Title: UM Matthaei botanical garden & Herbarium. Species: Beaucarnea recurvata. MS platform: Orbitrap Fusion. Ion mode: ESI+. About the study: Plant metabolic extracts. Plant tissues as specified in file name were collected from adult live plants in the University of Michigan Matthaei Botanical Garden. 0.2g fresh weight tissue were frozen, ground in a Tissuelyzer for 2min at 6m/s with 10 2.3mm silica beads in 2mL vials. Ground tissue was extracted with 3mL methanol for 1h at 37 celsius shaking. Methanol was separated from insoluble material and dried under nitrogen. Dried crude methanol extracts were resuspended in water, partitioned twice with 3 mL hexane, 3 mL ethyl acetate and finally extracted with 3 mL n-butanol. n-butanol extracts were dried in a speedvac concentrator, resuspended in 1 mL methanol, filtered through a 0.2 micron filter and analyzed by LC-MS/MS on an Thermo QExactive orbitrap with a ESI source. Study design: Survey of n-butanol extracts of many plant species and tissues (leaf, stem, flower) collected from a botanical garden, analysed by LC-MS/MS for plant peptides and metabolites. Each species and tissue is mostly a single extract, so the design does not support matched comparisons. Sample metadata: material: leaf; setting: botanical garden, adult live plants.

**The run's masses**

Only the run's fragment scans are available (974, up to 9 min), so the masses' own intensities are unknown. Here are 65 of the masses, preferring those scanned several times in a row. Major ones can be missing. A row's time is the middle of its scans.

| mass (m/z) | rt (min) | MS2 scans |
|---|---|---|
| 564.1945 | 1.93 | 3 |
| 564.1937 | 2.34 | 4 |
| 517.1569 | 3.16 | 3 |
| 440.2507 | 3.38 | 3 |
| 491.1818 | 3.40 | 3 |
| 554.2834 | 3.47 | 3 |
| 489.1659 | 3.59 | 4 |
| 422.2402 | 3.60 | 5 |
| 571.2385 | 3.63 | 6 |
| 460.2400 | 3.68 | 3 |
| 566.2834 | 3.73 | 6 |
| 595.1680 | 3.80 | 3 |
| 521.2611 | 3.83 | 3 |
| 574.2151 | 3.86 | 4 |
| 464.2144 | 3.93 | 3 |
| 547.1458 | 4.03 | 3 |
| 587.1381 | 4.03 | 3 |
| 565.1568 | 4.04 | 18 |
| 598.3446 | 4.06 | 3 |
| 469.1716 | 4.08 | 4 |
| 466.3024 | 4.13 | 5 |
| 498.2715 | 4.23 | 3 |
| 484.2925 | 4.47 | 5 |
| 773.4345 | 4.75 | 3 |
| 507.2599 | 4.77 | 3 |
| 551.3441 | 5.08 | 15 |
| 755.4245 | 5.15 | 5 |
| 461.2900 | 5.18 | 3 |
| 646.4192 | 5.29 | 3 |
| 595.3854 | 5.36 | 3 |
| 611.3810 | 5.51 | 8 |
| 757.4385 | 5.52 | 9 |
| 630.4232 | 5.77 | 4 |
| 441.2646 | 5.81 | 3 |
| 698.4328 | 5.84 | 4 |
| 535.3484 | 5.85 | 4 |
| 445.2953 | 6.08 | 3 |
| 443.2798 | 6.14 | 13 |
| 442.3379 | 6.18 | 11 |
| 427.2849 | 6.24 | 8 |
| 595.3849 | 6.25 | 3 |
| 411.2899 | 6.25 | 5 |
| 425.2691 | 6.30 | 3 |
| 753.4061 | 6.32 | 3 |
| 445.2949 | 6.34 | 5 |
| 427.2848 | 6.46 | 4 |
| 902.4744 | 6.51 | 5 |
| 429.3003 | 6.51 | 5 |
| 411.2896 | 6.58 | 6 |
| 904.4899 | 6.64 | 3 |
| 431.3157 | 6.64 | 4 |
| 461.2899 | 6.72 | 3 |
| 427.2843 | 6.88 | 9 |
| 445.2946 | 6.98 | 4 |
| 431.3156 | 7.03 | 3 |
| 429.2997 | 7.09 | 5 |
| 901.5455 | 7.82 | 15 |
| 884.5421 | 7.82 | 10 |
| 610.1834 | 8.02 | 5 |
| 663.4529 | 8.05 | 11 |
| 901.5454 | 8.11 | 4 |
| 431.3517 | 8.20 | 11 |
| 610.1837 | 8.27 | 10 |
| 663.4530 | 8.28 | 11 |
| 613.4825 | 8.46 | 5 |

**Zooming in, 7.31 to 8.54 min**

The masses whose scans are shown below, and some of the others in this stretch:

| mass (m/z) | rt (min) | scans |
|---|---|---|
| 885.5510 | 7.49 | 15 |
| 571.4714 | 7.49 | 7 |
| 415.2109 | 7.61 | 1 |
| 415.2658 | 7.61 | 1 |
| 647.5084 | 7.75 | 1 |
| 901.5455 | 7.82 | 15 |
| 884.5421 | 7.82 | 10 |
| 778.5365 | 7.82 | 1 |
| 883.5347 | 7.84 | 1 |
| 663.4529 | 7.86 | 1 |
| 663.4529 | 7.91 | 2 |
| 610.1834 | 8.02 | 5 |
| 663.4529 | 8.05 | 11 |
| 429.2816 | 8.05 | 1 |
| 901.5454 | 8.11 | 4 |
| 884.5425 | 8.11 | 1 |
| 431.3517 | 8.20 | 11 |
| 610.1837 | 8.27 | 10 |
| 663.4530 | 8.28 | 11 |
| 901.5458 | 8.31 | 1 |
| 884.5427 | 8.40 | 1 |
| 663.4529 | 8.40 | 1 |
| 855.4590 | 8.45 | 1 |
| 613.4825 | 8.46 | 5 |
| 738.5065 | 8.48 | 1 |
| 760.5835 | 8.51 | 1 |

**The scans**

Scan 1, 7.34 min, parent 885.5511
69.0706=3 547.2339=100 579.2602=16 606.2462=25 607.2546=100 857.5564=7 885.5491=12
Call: Tentatively Pheophytin-b, C=Cc1c(C)c2cc3nc(c4c5[nH]c(cc6nc(cc1[nH]2)C(C=O)=C6CC)c(C)c5C(=O)C4C(=O)OC)C(CCC(=O)OCC=C(C)CCCC(C)CCCC(C)CCCC(C)C)C3C or a related isomer (C55H72N4O6, [M+H]+). Estimated probability 0.67. Likely class: Tetrapyrroles and derivatives.
Peak assignments:
  885.5491: precursor
  857.5564: C54H73N4O5+ loss of CO
  607.2546: C35H35N4O6+
  606.2462: C35H34N4O6+•
  579.2602: C34H35N4O5+
  547.2339: C33H31N4O4+

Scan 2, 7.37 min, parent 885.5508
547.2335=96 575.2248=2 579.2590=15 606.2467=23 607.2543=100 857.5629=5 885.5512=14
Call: Tentatively Pheophytin-b, C=Cc1c(C)c2cc3nc(c4c5[nH]c(cc6nc(cc1[nH]2)C(C=O)=C6CC)c(C)c5C(=O)C4C(=O)OC)C(CCC(=O)OCC=C(C)CCCC(C)CCCC(C)CCCC(C)C)C3C or a related isomer (C55H72N4O6, [M+H]+). Estimated probability 0.67. Likely class: Tetrapyrroles and derivatives.
Peak assignments:
  885.5512: precursor
  857.5629: C54H73N4O5+ loss of CO
  607.2543: C35H35N4O6+
  606.2467: C35H34N4O6+•
  579.2590: C34H35N4O5+
  547.2335: C33H31N4O4+

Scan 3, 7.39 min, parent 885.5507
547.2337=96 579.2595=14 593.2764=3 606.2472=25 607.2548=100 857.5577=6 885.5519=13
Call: Tentatively Pheophytin-b, C=Cc1c(C)c2cc3nc(c4c5[nH]c(cc6nc(cc1[nH]2)C(C=O)=C6CC)c(C)c5C(=O)C4C(=O)OC)C(CCC(=O)OCC=C(C)CCCC(C)CCCC(C)CCCC(C)C)C3C or a related isomer (C55H72N4O6, [M+H]+). Estimated probability 0.67. Likely class: Tetrapyrroles and derivatives.
Peak assignments:
  885.5519: precursor
  857.5577: C54H73N4O5+ loss of CO
  607.2548: C35H35N4O6+
  606.2472: C35H34N4O6+•
  579.2595: C34H35N4O5+
  547.2337: C33H31N4O4+

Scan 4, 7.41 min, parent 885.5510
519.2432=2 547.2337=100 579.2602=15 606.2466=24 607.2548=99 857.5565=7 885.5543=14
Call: Tentatively Pheophytin-b, C=Cc1c(C)c2cc3nc(c4c5[nH]c(cc6nc(cc1[nH]2)C(C=O)=C6CC)c(C)c5C(=O)C4C(=O)OC)C(CCC(=O)OCC=C(C)CCCC(C)CCCC(C)CCCC(C)C)C3C or a related isomer (C55H72N4O6, [M+H]+). Estimated probability 0.67.
Peak assignments:
  885.5543: precursor
  857.5565: C54H73N4O5+ loss of CO
  607.2548: C35H35N4O6+
  606.2466: C35H34N4O6+•
  579.2602: C34H35N4O5+
  547.2337: C33H31N4O4+

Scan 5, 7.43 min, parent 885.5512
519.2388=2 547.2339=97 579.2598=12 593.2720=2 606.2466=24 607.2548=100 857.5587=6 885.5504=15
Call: Tentatively Pheophytin-b, C=Cc1c(C)c2cc3nc(c4c5[nH]c(cc6nc(cc1[nH]2)C(C=O)=C6CC)c(C)c5C(=O)C4C(=O)OC)C(CCC(=O)OCC=C(C)CCCC(C)CCCC(C)CCCC(C)C)C3C or a related isomer (C55H72N4O6, [M+H]+). Estimated probability 0.67. Likely class: Tetrapyrroles and derivatives.
Peak assignments:
  885.5504: precursor
  857.5587: C54H73N4O5+ loss of CO
  607.2548: C35H35N4O6+
  606.2466: C35H34N4O6+•
  579.2598: C34H35N4O5+
  547.2339: C33H31N4O4+

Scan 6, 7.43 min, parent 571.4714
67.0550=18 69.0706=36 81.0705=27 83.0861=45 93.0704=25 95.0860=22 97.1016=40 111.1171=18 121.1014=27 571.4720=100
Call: Ion formula probably C37H63O4+.
Peak assignments:
  571.4720: precursor
  121.1014: C9H13+
  111.1171: C8H15+
  97.1016: C7H13+
  95.0860: C7H11+
  93.0704: C7H9+
  83.0861: C6H11+
  81.0705: C6H9+
  69.0706: C5H9+
  67.0550: C5H7+

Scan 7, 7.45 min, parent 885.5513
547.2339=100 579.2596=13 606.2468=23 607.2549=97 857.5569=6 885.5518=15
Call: Tentatively Pheophytin-b, C=Cc1c(C)c2cc3nc(c4c5[nH]c(cc6nc(cc1[nH]2)C(C=O)=C6CC)c(C)c5C(=O)C4C(=O)OC)C(CCC(=O)OCC=C(C)CCCC(C)CCCC(C)CCCC(C)C)C3C or a related isomer (C55H72N4O6, [M+H]+). Estimated probability 0.67. Likely class: Tetrapyrroles and derivatives.
Peak assignments:
  885.5518: precursor
  857.5569: C54H73N4O5+ loss of CO
  607.2549: C35H35N4O6+
  606.2468: C35H34N4O6+•
  579.2596: C34H35N4O5+
  547.2339: C33H31N4O4+

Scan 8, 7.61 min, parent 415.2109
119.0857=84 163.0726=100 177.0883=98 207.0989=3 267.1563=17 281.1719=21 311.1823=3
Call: Likely formula C24H30O6 ([M+H]+, ion C24H31O6+). Much of the strong signal is not assigned to this ion.

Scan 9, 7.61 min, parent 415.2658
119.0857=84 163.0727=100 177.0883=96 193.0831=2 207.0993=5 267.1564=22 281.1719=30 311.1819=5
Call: Low-mass fragments fit 119.0857 C9H11+. Candidate ion formulas, none certain: C20H40NaO7+, score 0.20.

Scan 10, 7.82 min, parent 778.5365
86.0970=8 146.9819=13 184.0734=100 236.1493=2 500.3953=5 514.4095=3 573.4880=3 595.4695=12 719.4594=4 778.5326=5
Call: Ion formula C42H78NNaO8P+; adduct and structure open. Estimated probability 0.97.
Peak assignments:
  778.5326: precursor
  719.4594: C39H69NaO8P+ loss of C3H9N
  146.9819: C2H5NaO4P+
  86.0970: C5H12N+

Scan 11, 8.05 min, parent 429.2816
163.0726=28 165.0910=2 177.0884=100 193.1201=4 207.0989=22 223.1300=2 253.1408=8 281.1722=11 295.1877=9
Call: Candidate ion formulas, none certain: C21H42NaO7+, score 0.27.

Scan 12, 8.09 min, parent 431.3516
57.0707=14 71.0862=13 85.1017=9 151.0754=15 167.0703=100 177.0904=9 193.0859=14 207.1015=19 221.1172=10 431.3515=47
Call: Ion formula C28H47O3+; adduct and structure open. Estimated probability 0.99. Likely class: Prenol lipids.
Peak assignments:
  431.3515: precursor
  221.1172: C13H17O3+
  207.1015: C12H15O3+
  193.0859: C11H13O3+
  177.0904: C11H13O2+
  167.0703: C9H11O3+
  151.0754: C9H11O2+
  85.1017: C6H13+
  71.0862: C5H11+
  57.0707: C4H9+

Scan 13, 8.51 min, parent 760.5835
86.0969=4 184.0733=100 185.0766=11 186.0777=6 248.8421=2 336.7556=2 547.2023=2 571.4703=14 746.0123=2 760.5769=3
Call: [M+H]+ of PC 34:1, C42H82NO8P (rule-based lipid annotation).
Peak assignments:
  760.5769: precursor
  184.0733: C5H15NO4P+

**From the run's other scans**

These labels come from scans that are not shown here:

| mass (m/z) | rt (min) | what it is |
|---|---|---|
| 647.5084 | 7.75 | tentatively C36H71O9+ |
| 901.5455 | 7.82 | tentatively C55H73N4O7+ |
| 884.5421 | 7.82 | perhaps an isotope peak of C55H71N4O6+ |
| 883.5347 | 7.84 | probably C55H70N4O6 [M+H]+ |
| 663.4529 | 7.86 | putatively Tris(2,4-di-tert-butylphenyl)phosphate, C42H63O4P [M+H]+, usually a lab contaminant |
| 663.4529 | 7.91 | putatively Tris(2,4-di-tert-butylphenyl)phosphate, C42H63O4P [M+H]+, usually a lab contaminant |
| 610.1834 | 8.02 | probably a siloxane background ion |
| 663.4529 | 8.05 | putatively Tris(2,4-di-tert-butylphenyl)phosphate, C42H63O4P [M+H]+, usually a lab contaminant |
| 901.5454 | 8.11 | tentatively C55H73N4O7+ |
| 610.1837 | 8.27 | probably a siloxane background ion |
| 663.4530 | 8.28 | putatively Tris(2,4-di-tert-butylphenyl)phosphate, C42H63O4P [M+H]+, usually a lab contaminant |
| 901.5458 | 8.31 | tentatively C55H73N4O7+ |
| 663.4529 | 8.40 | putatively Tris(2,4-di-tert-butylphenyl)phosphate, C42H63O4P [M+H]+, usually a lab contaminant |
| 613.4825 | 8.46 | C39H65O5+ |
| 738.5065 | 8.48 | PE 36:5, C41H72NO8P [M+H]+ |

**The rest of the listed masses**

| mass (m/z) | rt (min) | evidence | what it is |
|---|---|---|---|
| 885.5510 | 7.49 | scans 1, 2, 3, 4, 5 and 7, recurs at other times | tentatively Pheophytin-b or an isomer, C55H72N4O6 [M+H]+ (perhaps background, or a peak's tail) |
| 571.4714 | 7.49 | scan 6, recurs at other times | tentatively C37H63O4+ (perhaps background, or a peak's tail) |
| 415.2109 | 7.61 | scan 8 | probably C24H30O6 [M+H]+ (the spectrum may be mixed) |
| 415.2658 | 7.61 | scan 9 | unlabelled |
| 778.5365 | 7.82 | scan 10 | C42H78NNaO8P+ |
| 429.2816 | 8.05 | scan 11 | unlabelled |
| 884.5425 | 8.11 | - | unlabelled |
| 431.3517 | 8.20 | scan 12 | C28H47O3+ |
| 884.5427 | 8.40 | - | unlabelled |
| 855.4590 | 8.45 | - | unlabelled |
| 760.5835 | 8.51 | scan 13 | PC 34:1, C42H82NO8P [M+H]+ |